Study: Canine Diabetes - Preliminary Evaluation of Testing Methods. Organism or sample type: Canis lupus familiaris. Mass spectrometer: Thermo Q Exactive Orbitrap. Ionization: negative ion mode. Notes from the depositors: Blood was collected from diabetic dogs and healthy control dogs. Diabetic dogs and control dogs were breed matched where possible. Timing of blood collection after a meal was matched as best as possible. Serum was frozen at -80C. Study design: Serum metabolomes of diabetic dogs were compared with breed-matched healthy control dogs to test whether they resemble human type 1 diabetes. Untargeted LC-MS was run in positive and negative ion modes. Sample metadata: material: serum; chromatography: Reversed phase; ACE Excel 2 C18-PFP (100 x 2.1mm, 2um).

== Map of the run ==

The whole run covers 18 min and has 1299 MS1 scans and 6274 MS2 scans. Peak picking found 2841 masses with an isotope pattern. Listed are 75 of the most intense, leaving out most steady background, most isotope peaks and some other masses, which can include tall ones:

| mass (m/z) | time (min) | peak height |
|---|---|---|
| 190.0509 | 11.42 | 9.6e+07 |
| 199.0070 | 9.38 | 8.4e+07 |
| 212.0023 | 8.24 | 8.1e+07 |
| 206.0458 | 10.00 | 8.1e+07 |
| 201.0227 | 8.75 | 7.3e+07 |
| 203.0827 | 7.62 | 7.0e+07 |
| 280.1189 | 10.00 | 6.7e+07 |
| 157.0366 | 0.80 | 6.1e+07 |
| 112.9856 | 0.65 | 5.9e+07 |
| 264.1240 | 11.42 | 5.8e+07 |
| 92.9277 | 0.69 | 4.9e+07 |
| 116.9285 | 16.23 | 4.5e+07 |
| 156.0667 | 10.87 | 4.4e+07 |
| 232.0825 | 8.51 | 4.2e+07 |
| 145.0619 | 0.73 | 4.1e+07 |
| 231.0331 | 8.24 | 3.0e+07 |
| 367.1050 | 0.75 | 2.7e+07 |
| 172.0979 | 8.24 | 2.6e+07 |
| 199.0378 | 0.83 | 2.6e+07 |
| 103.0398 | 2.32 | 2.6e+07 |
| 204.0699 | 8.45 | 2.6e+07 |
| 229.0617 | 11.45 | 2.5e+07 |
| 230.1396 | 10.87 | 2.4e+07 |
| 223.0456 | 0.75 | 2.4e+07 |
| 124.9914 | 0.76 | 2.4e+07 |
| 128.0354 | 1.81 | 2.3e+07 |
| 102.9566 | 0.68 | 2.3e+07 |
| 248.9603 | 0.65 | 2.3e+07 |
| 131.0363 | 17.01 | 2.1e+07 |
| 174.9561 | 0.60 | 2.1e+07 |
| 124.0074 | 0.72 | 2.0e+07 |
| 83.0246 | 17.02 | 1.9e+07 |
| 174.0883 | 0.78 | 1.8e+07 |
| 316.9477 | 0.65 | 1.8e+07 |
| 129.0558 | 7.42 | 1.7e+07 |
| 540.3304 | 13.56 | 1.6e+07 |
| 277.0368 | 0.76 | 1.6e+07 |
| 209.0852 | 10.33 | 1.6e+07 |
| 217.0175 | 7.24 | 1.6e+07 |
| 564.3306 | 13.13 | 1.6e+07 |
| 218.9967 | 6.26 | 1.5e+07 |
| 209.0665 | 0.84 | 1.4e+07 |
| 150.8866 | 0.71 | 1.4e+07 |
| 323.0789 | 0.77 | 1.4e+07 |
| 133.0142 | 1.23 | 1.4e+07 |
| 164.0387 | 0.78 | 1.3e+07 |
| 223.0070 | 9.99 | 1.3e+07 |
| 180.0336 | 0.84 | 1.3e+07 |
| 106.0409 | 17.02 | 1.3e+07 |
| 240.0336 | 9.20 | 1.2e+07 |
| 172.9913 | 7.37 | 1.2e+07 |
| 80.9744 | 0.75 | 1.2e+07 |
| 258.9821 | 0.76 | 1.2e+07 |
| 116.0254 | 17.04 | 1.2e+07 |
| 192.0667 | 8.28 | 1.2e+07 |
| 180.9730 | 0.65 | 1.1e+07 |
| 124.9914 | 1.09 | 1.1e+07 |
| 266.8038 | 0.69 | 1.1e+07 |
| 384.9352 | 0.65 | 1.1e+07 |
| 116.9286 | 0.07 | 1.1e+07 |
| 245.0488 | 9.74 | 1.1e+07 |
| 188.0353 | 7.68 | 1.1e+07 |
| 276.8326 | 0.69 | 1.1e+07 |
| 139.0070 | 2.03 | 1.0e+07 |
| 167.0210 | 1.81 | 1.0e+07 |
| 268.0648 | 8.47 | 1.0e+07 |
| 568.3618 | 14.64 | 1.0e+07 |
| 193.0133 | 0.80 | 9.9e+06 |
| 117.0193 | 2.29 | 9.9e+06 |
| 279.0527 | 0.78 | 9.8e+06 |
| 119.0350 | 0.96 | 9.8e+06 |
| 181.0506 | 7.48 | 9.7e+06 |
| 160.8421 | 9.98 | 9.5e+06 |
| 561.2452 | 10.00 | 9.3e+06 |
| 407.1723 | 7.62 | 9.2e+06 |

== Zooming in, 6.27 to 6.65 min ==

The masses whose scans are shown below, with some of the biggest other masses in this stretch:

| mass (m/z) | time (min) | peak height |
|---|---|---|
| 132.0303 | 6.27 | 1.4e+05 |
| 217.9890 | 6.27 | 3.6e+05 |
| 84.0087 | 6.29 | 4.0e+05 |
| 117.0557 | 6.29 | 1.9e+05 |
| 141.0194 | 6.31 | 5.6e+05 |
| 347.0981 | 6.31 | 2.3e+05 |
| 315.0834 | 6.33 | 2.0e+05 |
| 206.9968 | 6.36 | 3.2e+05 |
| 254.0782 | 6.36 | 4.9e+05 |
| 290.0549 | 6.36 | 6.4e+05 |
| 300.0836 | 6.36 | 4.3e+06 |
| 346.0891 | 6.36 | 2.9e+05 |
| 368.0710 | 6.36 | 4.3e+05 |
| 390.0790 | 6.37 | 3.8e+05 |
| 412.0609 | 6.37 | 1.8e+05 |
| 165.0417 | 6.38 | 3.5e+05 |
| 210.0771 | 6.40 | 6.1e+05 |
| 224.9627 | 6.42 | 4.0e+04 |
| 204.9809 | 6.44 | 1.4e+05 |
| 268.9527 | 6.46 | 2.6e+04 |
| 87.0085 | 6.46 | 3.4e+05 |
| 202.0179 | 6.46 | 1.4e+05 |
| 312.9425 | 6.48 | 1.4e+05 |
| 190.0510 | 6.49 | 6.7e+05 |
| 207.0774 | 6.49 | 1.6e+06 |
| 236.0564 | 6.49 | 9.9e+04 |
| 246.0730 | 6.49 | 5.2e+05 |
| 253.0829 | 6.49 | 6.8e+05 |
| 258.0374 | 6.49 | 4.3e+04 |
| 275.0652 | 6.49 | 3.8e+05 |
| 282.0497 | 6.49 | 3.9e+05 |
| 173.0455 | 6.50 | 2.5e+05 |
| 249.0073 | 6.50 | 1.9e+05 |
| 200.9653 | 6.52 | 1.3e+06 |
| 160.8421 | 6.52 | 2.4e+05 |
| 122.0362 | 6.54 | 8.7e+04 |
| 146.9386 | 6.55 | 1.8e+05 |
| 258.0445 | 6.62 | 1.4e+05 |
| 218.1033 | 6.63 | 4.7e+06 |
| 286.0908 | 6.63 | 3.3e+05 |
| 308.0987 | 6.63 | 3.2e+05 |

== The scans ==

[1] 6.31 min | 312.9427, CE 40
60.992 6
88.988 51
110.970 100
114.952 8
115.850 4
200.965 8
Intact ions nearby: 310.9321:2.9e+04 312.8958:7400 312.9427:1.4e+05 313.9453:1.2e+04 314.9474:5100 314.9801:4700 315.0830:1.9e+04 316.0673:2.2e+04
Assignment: Reads as inorganic or metal-containing ion.

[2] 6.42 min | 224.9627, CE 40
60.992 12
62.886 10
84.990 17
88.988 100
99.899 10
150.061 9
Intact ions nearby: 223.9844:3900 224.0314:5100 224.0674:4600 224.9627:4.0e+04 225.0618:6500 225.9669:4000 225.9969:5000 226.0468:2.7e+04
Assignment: Best ion formula, uncertain: C6H6ClO5S-. This ion alone may not settle the call.
Assigned peaks: 60.992: CHO3-; 88.988: C2HO4-

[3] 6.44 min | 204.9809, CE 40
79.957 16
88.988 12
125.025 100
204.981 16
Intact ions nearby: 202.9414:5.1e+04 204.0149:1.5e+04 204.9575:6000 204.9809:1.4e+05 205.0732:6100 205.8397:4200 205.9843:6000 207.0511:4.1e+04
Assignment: Likely formula C6H6O6S ([M-H]-, ion C6H5O6S-). Likely class: Organic sulfuric acids and derivatives.
Assigned peaks: 88.988: C2HO4-; 125.025: C6H5O3-; 204.981: precursor
Structure candidates for C6H6O6S [M-H]-, most likely first: 6% Pyrogallol-2-O-sulfate, O=S(=O)(O)Oc1c(O)cccc1O; 6% 4-hydroxycatechol sulfate, O=S(=O)(O)Oc1cc(O)ccc1O; 4% Pyrogallol-1-O-sulphate, O=S(=O)(O)Oc1cccc(O)c1O; 4% (3,4-dihydroxyphenyl) hydrogen sulfate, O=S(=O)(O)Oc1ccc(O)c(O)c1 (in silico); 80% other

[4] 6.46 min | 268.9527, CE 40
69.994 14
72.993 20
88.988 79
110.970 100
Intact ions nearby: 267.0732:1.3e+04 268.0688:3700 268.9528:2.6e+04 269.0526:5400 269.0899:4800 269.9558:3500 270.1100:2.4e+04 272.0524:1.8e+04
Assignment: Reads as inorganic or metal-containing ion.

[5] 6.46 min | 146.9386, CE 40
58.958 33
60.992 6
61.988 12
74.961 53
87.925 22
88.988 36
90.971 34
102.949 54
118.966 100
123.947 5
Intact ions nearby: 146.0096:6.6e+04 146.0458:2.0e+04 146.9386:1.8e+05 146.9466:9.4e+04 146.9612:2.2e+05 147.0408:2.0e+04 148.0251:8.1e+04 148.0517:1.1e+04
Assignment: Reads as inorganic or metal-containing ion. The spectrum may be mixed.

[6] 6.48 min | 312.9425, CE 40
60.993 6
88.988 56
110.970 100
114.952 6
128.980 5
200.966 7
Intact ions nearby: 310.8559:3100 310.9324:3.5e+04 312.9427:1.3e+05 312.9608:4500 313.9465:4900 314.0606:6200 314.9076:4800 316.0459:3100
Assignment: Reads as inorganic or metal-containing ion.

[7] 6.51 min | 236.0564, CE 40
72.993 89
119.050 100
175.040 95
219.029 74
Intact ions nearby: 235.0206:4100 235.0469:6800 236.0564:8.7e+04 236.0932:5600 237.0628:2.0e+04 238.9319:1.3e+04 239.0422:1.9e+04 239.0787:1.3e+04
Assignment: Composition C11H10NO5-; not identified further.
Assigned peaks: 72.993: C2HO3-; 119.050: C8H7O-; 175.040: C10H7O3-; 219.029: C11H7O5-

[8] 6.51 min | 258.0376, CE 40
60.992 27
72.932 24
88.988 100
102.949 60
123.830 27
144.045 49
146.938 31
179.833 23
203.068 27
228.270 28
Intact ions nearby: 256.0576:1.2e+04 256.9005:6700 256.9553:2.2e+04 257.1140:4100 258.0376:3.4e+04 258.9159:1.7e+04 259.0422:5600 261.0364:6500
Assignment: Elutes with scan 7, and the two masses fit one molecule, C10H9NO3, as [M+HCOO]- there and [M-H+HCOONa]- here. So this ion is probably C11H9NNaO5-.

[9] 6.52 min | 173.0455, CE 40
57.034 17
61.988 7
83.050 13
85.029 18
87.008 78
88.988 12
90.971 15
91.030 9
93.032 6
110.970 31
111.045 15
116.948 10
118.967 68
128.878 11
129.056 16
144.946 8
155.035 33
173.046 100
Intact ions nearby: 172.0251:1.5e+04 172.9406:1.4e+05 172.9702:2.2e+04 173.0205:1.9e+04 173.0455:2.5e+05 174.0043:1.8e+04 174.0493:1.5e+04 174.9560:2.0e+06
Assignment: Best ion formula, uncertain: C7H9O5-. The call may need more than this one scan.
Assigned peaks: 57.034: C3H5O-; 83.050: C5H7O-; 85.029: C4H5O2-; 87.008: C3H3O3-; 88.988: C2HO4-; 111.045: C6H7O2-; 129.056: C6H9O3-; 155.035: C7H7O4-; 173.046: precursor
Structure candidates for C7H10O5 [M-H]-, most likely first: 9% 3,4,5-trihydroxycyclohex-2-ene-1-carboxylic acid, O=C(O)C1C=C(O)C(O)C(O)C1; 7% O=C1CCC(CC(O)C(=O)O)O1 (in silico); 4% 2-(3-oxopropyl)butanedioic acid, O=CCCC(CC(=O)O)C(=O)O; 80% other

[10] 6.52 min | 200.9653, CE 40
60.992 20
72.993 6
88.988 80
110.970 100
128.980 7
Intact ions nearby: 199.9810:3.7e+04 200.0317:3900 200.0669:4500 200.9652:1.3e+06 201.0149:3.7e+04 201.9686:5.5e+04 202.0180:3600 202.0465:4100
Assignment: Reads as inorganic or metal-containing ion.

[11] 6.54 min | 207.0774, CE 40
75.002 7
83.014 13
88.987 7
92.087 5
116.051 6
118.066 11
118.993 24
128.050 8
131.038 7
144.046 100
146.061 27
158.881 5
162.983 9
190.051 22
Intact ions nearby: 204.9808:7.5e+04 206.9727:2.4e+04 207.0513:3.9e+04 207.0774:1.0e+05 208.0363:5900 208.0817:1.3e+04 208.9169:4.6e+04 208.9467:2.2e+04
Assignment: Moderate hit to Kynurenine, Nc1ccccc1C(=O)CC(N)C(=O)O; C10H12N2O3 as [M-H]-. The formula is firmer than the structure.
Assigned peaks: 116.051: C8H6N-; 118.066: C8H8N-; 128.050: C9H6N-; 144.046: C9H6NO-; 146.061: C9H8NO-; 190.051: C10H8NO3-

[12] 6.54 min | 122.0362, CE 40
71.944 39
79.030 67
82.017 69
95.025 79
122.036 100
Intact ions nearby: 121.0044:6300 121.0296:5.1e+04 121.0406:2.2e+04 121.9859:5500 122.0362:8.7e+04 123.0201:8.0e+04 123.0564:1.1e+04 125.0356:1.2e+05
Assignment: Likely formula C5H5N3O ([M-H]-, ion C5H4N3O-).
Assigned peaks: 79.030: C4H3N2-; 82.017: C3H2N2O-•; 95.025: C4H3N2O-; 122.036: precursor

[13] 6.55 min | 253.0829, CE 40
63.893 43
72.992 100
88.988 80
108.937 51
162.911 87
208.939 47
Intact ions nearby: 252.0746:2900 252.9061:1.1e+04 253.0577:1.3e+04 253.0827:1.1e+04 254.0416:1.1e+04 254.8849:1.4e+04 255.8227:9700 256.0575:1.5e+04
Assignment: Appears at about the same time as scan 11, and the two masses fit one molecule, C10H12N2O3, as [M-H]- there and [M+HCOO]- here. That would make the ion C11H13N2O5-.

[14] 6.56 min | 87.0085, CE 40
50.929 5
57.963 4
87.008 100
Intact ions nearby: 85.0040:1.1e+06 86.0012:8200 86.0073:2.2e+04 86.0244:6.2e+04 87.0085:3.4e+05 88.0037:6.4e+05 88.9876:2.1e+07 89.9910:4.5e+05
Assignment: Best ion formula, uncertain: C3H3O3-. This ion alone may not settle the call.

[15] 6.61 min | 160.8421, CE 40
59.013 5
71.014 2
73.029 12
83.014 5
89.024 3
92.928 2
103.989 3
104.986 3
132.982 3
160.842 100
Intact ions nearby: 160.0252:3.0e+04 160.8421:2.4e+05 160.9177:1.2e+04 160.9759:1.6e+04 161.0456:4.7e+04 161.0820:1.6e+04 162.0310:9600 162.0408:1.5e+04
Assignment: No formula scored well. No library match.

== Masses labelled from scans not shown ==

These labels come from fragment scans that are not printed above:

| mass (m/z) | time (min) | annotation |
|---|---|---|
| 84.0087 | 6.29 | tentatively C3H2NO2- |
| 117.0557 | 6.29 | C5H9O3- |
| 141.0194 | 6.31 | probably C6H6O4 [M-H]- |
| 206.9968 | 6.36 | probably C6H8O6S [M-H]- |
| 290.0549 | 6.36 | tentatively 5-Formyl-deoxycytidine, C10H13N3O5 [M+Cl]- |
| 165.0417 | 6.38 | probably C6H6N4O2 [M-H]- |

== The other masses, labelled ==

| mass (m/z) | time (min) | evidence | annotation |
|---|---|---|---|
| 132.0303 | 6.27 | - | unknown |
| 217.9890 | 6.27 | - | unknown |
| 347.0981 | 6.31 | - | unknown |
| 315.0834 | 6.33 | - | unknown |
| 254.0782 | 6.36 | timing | probably [M-H]- of the molecule that gives 290.0549 (tentatively 5-Formyl-deoxycytidine) |
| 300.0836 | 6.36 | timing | probably [M+HCOO]- of the molecule that gives 290.0549 (tentatively 5-Formyl-deoxycytidine) |
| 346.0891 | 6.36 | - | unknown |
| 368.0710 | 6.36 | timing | probably [M+CF3COO]- of the molecule that gives 290.0549 (tentatively 5-Formyl-deoxycytidine) |
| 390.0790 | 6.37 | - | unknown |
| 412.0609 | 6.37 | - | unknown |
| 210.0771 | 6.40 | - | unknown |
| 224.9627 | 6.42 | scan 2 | tentatively C6H6ClO5S- |
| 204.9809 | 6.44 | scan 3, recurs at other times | probably C6H6O6S [M-H]- (perhaps background, or a peak's tail) |
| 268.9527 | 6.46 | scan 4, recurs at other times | probably an inorganic or metal-containing ion (perhaps background, or a peak's tail) |
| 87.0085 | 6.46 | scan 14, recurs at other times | tentatively C3H3O3- (perhaps background, or a peak's tail) |
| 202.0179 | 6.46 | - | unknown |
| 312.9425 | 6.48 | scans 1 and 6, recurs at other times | probably an inorganic or metal-containing ion (perhaps background, or a peak's tail) |
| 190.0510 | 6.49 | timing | probably [M-H]- of the molecule that gives 236.0564 (C10H9NO3) |
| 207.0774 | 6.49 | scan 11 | tentatively Kynurenine or an isomer, C10H12N2O3 [M-H]- |
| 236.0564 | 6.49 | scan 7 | C11H10NO5-, which with 190.0510 and 258.0374 fits [M+HCOO]- of C10H9NO3 |
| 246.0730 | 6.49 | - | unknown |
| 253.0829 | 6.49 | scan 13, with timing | probably [M+HCOO]- of the molecule that gives 207.0774 (tentatively Kynurenine or an isomer) |
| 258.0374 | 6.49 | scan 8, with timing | probably [M-H+HCOONa]- of the molecule that gives 236.0564 (C10H9NO3) |
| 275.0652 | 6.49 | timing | probably [M-H+HCOONa]- of the molecule that gives 207.0774 (tentatively Kynurenine or an isomer) |
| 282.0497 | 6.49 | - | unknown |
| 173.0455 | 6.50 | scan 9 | tentatively C7H9O5- |
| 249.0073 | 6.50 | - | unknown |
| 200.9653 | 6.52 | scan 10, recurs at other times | probably an inorganic or metal-containing ion (perhaps background, or a peak's tail) |
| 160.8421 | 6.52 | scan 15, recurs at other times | unknown (perhaps background, or a peak's tail) |
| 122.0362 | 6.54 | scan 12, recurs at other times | probably C5H5N3O [M-H]- (perhaps background, or a peak's tail) |
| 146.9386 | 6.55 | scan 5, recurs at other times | probably an inorganic or metal-containing ion (perhaps background, or a peak's tail) |
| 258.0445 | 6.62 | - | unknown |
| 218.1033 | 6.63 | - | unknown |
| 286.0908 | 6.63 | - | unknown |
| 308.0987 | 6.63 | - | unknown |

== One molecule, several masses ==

- At 6.36 min, 4 masses probably come from one molecule, tentatively 5-Formyl-deoxycytidine (C10H13N3O5): 290.0549 [M+Cl]-, 254.0782 [M-H]-, 300.0836 [M+HCOO]- and 368.0710 [M+CF3COO]-.
- At 6.49 min, 3 masses probably come from one molecule, tentatively Kynurenine or an isomer (C10H12N2O3): 207.0774 [M-H]-, 253.0829 [M+HCOO]- and 275.0652 [M-H+HCOONa]-.
- At 6.49 min, 3 masses probably come from one molecule, C10H9NO3: 236.0564 [M+HCOO]-, 190.0510 [M-H]- and 258.0374 [M-H+HCOONa]-.